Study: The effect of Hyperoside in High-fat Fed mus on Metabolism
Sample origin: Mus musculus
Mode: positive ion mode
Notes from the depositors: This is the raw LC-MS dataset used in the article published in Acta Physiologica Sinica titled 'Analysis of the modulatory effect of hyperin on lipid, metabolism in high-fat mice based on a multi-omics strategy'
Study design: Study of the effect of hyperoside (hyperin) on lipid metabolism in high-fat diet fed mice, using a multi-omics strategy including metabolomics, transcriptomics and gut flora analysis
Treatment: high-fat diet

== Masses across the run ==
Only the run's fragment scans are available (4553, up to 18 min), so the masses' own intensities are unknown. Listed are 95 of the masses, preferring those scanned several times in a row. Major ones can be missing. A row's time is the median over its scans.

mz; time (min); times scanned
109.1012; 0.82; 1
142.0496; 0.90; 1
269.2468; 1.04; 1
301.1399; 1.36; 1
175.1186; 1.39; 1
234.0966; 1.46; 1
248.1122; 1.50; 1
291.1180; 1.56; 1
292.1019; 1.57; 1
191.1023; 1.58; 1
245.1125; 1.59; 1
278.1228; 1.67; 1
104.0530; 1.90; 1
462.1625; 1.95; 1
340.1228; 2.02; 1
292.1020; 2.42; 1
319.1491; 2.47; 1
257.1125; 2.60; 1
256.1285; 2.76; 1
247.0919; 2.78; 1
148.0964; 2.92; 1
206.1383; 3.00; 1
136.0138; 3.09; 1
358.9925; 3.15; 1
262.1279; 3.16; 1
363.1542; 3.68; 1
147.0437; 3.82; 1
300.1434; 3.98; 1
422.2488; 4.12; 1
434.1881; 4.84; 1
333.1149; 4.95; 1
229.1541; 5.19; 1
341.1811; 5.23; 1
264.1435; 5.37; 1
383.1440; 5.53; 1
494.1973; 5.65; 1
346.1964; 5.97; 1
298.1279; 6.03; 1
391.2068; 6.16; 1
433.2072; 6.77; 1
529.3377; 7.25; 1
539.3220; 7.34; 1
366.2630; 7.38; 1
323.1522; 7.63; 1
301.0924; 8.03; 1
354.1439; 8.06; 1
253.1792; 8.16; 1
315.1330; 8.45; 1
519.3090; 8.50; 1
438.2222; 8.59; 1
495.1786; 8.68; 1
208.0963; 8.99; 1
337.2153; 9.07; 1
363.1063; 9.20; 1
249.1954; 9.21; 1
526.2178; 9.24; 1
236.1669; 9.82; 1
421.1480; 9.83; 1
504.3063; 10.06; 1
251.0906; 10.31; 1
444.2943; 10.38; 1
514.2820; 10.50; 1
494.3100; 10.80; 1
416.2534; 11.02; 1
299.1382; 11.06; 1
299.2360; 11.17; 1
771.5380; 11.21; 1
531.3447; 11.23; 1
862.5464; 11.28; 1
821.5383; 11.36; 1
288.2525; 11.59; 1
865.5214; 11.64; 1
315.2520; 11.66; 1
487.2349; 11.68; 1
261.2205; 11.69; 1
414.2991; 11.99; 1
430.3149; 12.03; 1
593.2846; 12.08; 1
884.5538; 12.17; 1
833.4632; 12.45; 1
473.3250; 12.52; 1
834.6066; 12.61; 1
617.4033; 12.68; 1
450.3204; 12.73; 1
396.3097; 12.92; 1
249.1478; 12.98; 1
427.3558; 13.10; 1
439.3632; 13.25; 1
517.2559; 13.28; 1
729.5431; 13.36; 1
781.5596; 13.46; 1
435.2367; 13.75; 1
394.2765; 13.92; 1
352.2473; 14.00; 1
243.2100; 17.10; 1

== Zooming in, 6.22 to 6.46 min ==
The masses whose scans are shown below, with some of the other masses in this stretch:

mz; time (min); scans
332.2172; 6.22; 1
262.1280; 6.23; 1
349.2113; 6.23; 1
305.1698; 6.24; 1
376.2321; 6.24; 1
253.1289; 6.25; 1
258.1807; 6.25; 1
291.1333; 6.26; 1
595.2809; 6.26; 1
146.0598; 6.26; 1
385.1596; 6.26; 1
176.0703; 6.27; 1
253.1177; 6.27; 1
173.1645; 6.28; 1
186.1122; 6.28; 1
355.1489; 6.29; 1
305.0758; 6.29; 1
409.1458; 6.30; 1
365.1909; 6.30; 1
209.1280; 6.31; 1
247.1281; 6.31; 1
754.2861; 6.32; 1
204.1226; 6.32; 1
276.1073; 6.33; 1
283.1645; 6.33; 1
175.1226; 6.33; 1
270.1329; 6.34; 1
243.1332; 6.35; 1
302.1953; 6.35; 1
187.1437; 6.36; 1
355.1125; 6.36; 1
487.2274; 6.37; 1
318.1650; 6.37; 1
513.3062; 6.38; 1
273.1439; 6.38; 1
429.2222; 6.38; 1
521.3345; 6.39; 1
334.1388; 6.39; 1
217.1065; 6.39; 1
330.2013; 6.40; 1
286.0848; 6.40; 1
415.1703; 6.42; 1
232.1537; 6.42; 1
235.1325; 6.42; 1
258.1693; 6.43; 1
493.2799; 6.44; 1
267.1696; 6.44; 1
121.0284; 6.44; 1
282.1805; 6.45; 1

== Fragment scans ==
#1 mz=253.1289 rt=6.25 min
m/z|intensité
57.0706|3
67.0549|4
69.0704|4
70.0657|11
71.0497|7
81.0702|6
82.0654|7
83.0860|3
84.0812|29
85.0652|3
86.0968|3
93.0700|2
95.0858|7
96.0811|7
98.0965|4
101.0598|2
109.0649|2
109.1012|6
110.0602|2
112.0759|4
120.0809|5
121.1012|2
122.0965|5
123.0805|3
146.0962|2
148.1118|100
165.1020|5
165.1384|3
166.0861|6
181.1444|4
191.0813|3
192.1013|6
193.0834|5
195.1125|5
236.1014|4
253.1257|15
Ion C11H17N4O3+, likely [M+H]+ of C11H16N4O3; structure open.
Assigned peaks:
  195.1125 = C10H15N2O2+
  166.0861 = C9H12NO2+
  165.1020 = C9H13N2O+
  148.1118 = C10H14N+
  122.0965 = C8H12N+
  120.0809 = C8H10N+
  112.0759 = C6H10NO+
  109.1012 = C8H13+
  96.0811 = C6H10N+
  95.0858 = C7H11+
  84.0812 = C5H10N+
  82.0654 = C5H8N+
  81.0702 = C6H9+
  71.0497 = C4H7O+
  70.0657 = C4H8N+

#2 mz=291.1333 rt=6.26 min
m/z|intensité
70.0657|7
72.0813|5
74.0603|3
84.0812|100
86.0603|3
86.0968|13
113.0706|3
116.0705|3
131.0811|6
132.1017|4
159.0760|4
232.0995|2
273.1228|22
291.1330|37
Composition C15H19N2O4+; not identified further.
Assigned peaks:
  291.1330 = precursor
  273.1228 = C15H17N2O3+
  132.1017 = C6H14NO2+
  131.0811 = C5H11N2O2+
  86.0968 = C5H12N+
  84.0812 = C5H10N+
  72.0813 = C4H10N+
  70.0657 = C4H8N+

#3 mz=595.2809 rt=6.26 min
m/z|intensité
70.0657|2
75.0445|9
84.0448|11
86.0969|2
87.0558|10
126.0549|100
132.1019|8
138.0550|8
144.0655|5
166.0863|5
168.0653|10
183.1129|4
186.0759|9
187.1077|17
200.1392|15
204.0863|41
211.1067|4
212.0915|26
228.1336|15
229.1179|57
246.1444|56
Tentative composition C24H43N4O13+.
Assigned peaks:
  246.1444 = C10H20N3O4+
  229.1179 = C10H17N2O4+
  228.1336 = C10H18N3O3+
  212.0915 = C10H14NO4+
  211.1067 = C10H15N2O3+
  204.0863 = C8H14NO5+
  200.1392 = C9H18N3O2+
  187.1077 = C8H15N2O3+
  186.0759 = C8H12NO4+
  183.1129 = C9H15N2O2+
  168.0653 = C8H10NO3+
  166.0863 = C9H12NO2+
  144.0655 = C6H10NO3+
  138.0550 = C7H8NO2+
  132.1019 = C6H14NO2+
  126.0549 = C6H8NO2+
  87.0558 = C3H7N2O+
  84.0448 = C4H6NO+
  75.0445 = C3H7O2+

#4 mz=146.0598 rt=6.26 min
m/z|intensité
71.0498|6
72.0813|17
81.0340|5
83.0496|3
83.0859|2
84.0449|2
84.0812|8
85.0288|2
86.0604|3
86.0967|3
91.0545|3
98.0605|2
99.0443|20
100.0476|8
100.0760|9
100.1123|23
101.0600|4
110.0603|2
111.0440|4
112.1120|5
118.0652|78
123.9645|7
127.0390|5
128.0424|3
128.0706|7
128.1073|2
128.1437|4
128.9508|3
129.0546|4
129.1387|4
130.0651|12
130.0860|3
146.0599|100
Composition C9H8NO+; not identified further.

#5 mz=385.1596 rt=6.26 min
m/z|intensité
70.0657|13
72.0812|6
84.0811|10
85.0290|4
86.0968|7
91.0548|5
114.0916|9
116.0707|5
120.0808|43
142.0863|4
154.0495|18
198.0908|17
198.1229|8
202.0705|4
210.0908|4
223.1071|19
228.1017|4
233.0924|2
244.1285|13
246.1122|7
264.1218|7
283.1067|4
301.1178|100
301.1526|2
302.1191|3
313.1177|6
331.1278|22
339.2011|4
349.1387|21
Ion C17H25N2O8+, likely [M+H]+ of C17H24N2O8; structure open.
Candidates for C17H24N2O8 [M+H]+, with the chance of each:
  9% O=C(O)CNC(=O)C(Cc1ccccc1)NCC(=O)C(O)C(O)C(O)CO (in silico)
  6% O=C(O)CNC(=O)C(Cc1ccccc1)NCC1(O)OC(CO)C(O)C1O (in silico)
  85% something else
Assigned peaks:
  349.1387 = C17H21N2O6+
  331.1278 = C17H19N2O5+
  313.1177 = C17H17N2O4+
  301.1178 = C16H17N2O4+
  283.1067 = C16H15N2O3+
  246.1122 = C14H16NO3+
  223.1071 = C11H15N2O3+
  198.0908 = C13H12NO+
  154.0495 = C7H8NO3+
  142.0863 = C7H12NO2+
  120.0808 = C8H10N+
  116.0707 = C5H10NO2+
  114.0916 = C6H12NO+
  91.0548 = C7H7+
  86.0968 = C5H12N+
  84.0811 = C5H10N+
  72.0812 = C4H10N+
  70.0657 = C4H8N+

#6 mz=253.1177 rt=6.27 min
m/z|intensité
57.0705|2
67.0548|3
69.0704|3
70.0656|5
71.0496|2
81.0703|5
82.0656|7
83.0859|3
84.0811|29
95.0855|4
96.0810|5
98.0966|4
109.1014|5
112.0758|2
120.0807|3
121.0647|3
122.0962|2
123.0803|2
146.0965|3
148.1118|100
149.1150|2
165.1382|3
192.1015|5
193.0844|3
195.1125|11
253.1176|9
Tentative composition C12H17N2O4+.
Assigned peaks:
  253.1176 = precursor
  195.1125 = C10H15N2O2+
  192.1015 = C11H14NO2+
  148.1118 = C10H14N+
  109.1014 = C8H13+
  98.0966 = C6H12N+
  96.0810 = C6H10N+
  84.0811 = C5H10N+
  82.0656 = C5H8N+
  81.0703 = C6H9+
  70.0656 = C4H8N+

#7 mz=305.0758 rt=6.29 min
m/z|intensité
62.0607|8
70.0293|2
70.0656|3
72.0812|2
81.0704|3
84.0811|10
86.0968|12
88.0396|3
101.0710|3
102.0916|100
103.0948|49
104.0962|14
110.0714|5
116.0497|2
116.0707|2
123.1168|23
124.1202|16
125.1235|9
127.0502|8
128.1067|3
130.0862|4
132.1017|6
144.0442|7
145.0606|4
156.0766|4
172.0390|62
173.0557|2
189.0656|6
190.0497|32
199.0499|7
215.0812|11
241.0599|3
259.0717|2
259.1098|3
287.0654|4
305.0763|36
Ion C14H13N2O6+, likely [M+H]+ of C14H12N2O6; structure open.

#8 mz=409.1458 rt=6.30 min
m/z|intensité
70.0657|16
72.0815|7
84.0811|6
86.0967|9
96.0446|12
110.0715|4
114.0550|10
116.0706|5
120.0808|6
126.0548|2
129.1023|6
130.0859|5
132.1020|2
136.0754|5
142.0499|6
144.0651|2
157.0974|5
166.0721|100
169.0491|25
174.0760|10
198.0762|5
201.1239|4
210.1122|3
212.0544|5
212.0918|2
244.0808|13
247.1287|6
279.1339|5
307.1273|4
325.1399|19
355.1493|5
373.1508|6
Ranked ion formulas (unconfirmed): C16H21N6O7+ 0.25. Small ions: 174.0760 C7H12NO4+, 166.0721 C6H8N5O+, 157.0974 C7H13N2O2+, 142.0499 C6H8NO3+, 130.0859 C6H12NO2+, 129.1023 C6H13N2O+, 120.0808 C8H10N+, 116.0706 C5H10NO2+, 114.0550 C5H8NO2+, 96.0446 C5H6NO+, 86.0967 C5H12N+, 84.0811 C5H10N+.

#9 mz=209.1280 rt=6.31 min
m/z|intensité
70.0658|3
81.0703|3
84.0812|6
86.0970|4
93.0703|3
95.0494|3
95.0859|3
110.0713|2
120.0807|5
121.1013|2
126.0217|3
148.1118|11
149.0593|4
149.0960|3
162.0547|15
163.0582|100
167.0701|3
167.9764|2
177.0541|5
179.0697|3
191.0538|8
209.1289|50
Tentative composition C11H17N2O2+. The call may need more than this one scan. Some main peaks are unassigned, so the spectrum may be mixed.

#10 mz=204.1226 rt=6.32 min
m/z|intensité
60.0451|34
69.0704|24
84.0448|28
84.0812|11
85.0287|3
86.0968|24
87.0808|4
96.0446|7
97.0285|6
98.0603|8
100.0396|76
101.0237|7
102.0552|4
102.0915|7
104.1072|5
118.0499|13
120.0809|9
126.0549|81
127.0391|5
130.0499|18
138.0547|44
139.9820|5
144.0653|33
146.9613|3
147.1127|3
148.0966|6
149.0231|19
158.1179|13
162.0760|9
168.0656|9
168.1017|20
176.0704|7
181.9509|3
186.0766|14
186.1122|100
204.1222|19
Composition C9H18NO4+; not identified further.
Assigned peaks:
  204.1222 = precursor
  186.1122 = C9H16NO3+
  168.1017 = C9H14NO2+
  162.0760 = C6H12NO4+
  158.1179 = C8H16NO2+
  148.0966 = C6H14NO3+
  144.0653 = C6H10NO3+
  138.0547 = C7H8NO2+
  130.0499 = C5H8NO3+
  127.0391 = C6H7O3+
  126.0549 = C6H8NO2+
  120.0809 = C8H10N+
  118.0499 = C4H8NO3+
  104.1072 = C5H14NO+
  102.0915 = C5H12NO+
  101.0237 = C4H5O3+
  100.0396 = C4H6NO2+
  98.0603 = C5H8NO+
  97.0285 = C5H5O2+
  96.0446 = C5H6NO+
  87.0808 = C5H11O+
  86.0968 = C5H12N+
  84.0812 = C5H10N+
  84.0448 = C4H6NO+
  69.0704 = C5H9+
  60.0451 = C2H6NO+

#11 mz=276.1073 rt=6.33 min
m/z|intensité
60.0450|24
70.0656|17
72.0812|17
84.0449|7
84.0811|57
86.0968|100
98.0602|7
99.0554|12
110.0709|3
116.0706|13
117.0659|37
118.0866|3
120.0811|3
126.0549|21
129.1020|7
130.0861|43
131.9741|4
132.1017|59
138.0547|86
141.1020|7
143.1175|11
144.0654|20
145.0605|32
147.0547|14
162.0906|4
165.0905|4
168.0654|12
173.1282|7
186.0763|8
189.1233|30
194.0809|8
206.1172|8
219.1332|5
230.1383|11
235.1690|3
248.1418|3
Composition C11H18NO7+; not identified further. Likely class: Organooxygen compounds.
Assigned peaks:
  194.0809 = C10H12NO3+
  186.0763 = C8H12NO4+
  168.0654 = C8H10NO3+
  165.0905 = C10H13O2+
  162.0906 = C10H12NO+
  144.0654 = C6H10NO3+
  138.0547 = C7H8NO2+
  132.1017 = C6H14NO2+
  130.0861 = C6H12NO2+
  126.0549 = C6H8NO2+
  116.0706 = C5H10NO2+
  98.0602 = C5H8NO+
  86.0968 = C5H12N+
  84.0811 = C5H10N+
  84.0449 = C4H6NO+
  72.0812 = C4H10N+
  70.0656 = C4H8N+
  60.0450 = C2H6NO+

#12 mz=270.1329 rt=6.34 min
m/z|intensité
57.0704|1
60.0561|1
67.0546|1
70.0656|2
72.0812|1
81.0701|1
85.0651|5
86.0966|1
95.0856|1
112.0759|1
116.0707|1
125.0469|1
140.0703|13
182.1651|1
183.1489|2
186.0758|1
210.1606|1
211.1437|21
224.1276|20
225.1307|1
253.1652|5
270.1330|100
Precursor loses CH2O2 to 224.1276. Small ions: 140.0703 C7H10NO2+, 86.0966 C5H12N+, 85.0651 C5H9O+, 70.0656 C4H8N+.

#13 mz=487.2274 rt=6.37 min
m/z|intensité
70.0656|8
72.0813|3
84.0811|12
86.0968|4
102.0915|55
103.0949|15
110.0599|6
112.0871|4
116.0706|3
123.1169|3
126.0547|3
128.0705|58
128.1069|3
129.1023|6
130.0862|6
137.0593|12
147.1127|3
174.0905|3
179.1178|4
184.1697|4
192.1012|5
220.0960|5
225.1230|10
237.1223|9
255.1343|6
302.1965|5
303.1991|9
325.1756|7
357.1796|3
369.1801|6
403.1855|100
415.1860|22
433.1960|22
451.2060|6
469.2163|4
Tentative composition C22H35N2O10+.
Assigned peaks:
  451.2060 = C22H31N2O8+
  433.1960 = C22H29N2O7+
  415.1860 = C22H27N2O6+
  403.1855 = C21H27N2O6+
  369.1801 = C21H25N2O4+
  325.1756 = C16H25N2O5+
  302.1965 = C15H28NO5+
  255.1343 = C12H19N2O4+
  237.1223 = C12H17N2O3+
  225.1230 = C11H17N2O3+
  220.0960 = C12H14NO3+
  192.1012 = C11H14NO2+
  184.1697 = C11H22NO+
  179.1178 = C10H15N2O+
  137.0593 = C8H9O2+
  130.0862 = C6H12NO2+
  129.1023 = C6H13N2O+
  128.0705 = C6H10NO2+
  110.0599 = C6H8NO+
  102.0915 = C5H12NO+
  86.0968 = C5H12N+
  84.0811 = C5H10N+
  70.0656 = C4H8N+

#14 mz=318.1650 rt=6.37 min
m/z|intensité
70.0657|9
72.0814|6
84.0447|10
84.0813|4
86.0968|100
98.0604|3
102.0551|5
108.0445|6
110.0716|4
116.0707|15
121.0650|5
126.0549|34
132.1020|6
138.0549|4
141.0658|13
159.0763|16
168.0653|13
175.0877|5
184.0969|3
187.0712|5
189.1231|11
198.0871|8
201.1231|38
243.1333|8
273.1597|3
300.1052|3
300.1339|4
Ion C13H24N3O6+, likely [M+H]+ of C13H23N3O6; structure open.
Candidates for C13H23N3O6 [M+H]+, with the chance of each:
  8% Leu-Asp-Ala, CC(C)CC(N)C(=O)NC(CC(=O)O)C(=O)NC(C)C(=O)O
  7% Leu-Glu-Gly, CC(C)CC(N)C(=O)NC(CCC(=O)O)C(=O)NCC(=O)O
  6% Gly-Glu-Leu, CC(C)CC(NC(=O)C(CCC(=O)O)NC(=O)CN)C(=O)O
  6% gamma-Glu-Leu-Gly, CC(C)CC(NC(=O)CCC(N)C(=O)O)C(=O)NCC(=O)O
  4% Leu-Gly-Glu, CC(C)CC(N)C(=O)NCC(=O)NC(CCC(=O)O)C(=O)O
  69% something else
Assigned peaks:
  243.1333 = C11H19N2O4+
  201.1231 = C9H17N2O3+
  198.0871 = C8H12N3O3+
  189.1231 = C8H17N2O3+
  187.0712 = C7H11N2O4+
  168.0653 = C8H10NO3+
  159.0763 = C6H11N2O3+
  141.0658 = C6H9N2O2+
  138.0549 = C7H8NO2+
  132.1020 = C6H14NO2+
  126.0549 = C6H8NO2+
  121.0650 = C8H9O+
  116.0707 = C5H10NO2+
  110.0716 = C5H8N3+
  108.0445 = C6H6NO+
  102.0551 = C4H8NO2+
  86.0968 = C5H12N+
  84.0813 = C5H10N+
  84.0447 = C4H6NO+
  72.0814 = C4H10N+
  70.0657 = C4H8N+

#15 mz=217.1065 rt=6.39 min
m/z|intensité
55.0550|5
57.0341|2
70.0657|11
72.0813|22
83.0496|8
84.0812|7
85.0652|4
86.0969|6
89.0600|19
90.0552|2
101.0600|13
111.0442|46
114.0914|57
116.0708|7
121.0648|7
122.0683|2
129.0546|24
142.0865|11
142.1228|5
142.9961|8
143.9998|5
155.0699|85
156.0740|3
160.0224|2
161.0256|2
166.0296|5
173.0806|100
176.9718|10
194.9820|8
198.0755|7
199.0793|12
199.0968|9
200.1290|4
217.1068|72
Small ions: 173.0806 C8H13O4+, 155.0699 C8H11O3+, 142.0865 C7H12NO2+, 129.0546 C6H9O3+, 114.0914 C6H12NO+, 111.0442 C6H7O2+, 101.0600 C5H9O2+, 89.0600 C4H9O2+, 84.0812 C5H10N+, 83.0496 C5H7O+.

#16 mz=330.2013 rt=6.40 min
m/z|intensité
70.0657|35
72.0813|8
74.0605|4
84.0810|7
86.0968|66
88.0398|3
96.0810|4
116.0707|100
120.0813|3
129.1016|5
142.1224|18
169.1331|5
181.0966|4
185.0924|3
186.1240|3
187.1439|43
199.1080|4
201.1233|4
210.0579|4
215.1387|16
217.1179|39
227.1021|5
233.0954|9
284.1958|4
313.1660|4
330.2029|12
Tentatively Ile-Thr-Pro, CCC(C)C(N)C(=O)NC(C(=O)N1CCCC1C(=O)O)C(C)O or a related isomer (C15H27N3O5, [M+H]+).
Candidates for C15H27N3O5 [M+H]+, with the chance of each:
  25% Ile-Thr-Pro, CCC(C)C(N)C(=O)NC(C(=O)N1CCCC1C(=O)O)C(C)O
  13% Leu-Thr-Pro, CC(C)CC(N)C(=O)NC(C(=O)N1CCCC1C(=O)O)C(C)O
  62% something else
Assigned peaks:
  330.2029 = precursor
  284.1958 = C14H26N3O3+
  227.1021 = C10H15N2O4+
  217.1179 = C9H17N2O4+
  215.1387 = C10H19N2O3+
  199.1080 = C9H15N2O3+
  187.1439 = C9H19N2O2+
  181.0966 = C9H13N2O2+
  169.1331 = C9H17N2O+
  142.1224 = C8H16NO+
  129.1016 = C6H13N2O+
  116.0707 = C5H10NO2+
  96.0810 = C6H10N+
  86.0968 = C5H12N+
  84.0810 = C5H10N+
  72.0813 = C4H10N+
  70.0657 = C4H8N+

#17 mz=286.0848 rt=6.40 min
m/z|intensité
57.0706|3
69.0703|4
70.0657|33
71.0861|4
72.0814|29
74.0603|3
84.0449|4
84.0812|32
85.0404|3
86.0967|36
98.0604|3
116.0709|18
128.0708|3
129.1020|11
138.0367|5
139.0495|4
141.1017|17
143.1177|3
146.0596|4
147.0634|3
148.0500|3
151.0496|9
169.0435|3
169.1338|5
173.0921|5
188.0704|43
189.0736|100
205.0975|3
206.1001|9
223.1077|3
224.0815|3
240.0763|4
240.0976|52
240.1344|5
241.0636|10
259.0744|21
Precursor loses HCN to 259.0744. Small ions: 173.0921 C7H13N2O3+, 151.0496 C7H7N2O2+, 141.1017 C7H13N2O+, 129.1020 C6H13N2O+, 116.0709 C5H10NO2+, 86.0967 C5H12N+, 84.0812 C5H10N+.

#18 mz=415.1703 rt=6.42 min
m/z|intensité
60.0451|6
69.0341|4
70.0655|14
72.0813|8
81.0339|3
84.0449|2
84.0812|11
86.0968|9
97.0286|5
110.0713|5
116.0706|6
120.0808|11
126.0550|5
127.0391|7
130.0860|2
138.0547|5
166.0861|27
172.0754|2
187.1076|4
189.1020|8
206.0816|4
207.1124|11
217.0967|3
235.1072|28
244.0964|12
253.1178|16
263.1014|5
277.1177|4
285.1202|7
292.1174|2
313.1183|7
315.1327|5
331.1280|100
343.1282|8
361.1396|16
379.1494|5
Ranked ion formulas (unconfirmed): C18H27N2O9+ 0.59. Assuming C18H27N2O9+: peaks explained: 379.1494 C18H23N2O7+, 361.1396 C18H21N2O6+, 343.1282 C18H19N2O5+, 331.1280 C17H19N2O5+, 315.1327 C17H19N2O4+, 313.1183 C17H17N2O4+, 277.1177 C14H17N2O4+, 253.1178 C12H17N2O4+, 235.1072 C12H15N2O3+, 207.1124 C11H15N2O2+, 206.0816 C11H12NO3+, 189.1020 C11H13N2O+, 187.1076 C8H15N2O3+, 166.0861 C9H12NO2+, 138.0547 C7H8NO2+, 127.0391 C6H7O3+, 126.0550 C6H8NO2+, 120.0808 C8H10N+, 116.0706 C5H10NO2+, 97.0286 C5H5O2+, 86.0968 C5H12N+, 84.0812 C5H10N+, 72.0813 C4H10N+, 70.0655 C4H8N+, 69.0341 C4H5O+, 60.0451 C2H6NO+. Precursor loses 3 H2O to 361.1396, C6H10O5 to 253.1178, C6H12O6 to 235.1072.

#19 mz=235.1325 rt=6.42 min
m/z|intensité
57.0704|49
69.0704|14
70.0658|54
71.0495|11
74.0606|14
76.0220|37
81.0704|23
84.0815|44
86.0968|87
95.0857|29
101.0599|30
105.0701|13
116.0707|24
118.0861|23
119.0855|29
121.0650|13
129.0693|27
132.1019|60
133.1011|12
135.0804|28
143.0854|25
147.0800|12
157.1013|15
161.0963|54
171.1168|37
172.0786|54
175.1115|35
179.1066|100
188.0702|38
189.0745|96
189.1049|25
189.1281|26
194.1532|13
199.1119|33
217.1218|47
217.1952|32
Precursor loses H2O to 217.1218, 2 H2O to 199.1119, C2H4O2 to 175.1115, CH2O2 + H2O to 171.1168. Small ions: 171.1168 C13H15+, 157.1013 C12H13+, 147.0800 C10H11O+, 143.0854 C11H11+, 135.0804 C9H11O+, 133.1011 C10H13+, 129.0693 C10H9+, 121.0650 C8H9O+, 119.0855 C9H11+, 105.0701 C8H9+, 101.0599 C5H9O2+, 95.0857 C7H11+, 86.0968 C5H12N+, 71.0495 C4H7O+.

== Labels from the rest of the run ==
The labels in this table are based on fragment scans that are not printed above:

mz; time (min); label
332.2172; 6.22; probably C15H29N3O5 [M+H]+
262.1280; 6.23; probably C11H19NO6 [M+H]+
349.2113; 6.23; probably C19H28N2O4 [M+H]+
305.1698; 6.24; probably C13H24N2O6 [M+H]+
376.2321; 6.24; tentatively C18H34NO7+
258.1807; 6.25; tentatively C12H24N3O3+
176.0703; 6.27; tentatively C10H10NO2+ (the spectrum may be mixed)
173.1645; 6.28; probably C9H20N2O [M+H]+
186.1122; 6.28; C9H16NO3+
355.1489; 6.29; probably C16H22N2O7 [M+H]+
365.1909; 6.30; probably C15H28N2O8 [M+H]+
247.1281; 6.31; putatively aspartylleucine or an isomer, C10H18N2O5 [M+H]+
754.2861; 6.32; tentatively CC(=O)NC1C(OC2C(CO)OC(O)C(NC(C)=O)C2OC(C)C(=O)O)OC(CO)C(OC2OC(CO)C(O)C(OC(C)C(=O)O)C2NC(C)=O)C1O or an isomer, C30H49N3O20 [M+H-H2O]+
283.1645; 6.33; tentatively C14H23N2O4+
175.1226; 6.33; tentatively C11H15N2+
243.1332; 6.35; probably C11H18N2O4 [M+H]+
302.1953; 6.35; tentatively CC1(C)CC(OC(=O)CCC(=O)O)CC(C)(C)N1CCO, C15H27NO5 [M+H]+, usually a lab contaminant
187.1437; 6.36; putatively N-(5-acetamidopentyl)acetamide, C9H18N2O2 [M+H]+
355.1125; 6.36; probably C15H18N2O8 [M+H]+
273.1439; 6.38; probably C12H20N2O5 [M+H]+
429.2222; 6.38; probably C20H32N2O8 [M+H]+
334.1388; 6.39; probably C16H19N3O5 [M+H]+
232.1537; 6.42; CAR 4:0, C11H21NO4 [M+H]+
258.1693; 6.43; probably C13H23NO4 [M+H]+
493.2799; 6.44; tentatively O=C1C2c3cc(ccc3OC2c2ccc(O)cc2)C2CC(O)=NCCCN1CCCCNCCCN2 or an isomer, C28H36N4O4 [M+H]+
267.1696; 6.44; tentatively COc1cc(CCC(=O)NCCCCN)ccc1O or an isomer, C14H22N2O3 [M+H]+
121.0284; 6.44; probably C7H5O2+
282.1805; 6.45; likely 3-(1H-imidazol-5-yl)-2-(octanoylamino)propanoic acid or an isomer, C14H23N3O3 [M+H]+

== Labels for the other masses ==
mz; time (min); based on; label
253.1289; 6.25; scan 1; probably C11H16N4O3 [M+H]+
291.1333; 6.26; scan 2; C15H19N2O4+
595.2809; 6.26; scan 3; tentatively C24H43N4O13+
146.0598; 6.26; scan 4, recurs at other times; probably C9H8NO+ (perhaps background, or a peak's tail)
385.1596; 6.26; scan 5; probably C17H24N2O8 [M+H]+
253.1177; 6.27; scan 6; tentatively C12H17N2O4+
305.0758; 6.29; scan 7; probably C14H12N2O6 [M+H]+
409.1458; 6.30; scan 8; not assigned
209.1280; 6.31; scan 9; tentatively C11H17N2O2+ (the spectrum may be mixed)
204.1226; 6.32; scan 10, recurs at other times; C9H18NO4+ (perhaps background, or a peak's tail)
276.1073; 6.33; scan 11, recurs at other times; C11H18NO7+ (perhaps background, or a peak's tail)
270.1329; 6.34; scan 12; not assigned
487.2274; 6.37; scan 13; tentatively C22H35N2O10+
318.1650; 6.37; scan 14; probably C13H23N3O6 [M+H]+
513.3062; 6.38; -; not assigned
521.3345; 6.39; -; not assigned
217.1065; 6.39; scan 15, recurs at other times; not assigned (perhaps background, or a peak's tail)
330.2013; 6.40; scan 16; tentatively Ile-Thr-Pro or an isomer, C15H27N3O5 [M+H]+
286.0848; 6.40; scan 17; not assigned
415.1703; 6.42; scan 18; not assigned
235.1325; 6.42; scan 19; not assigned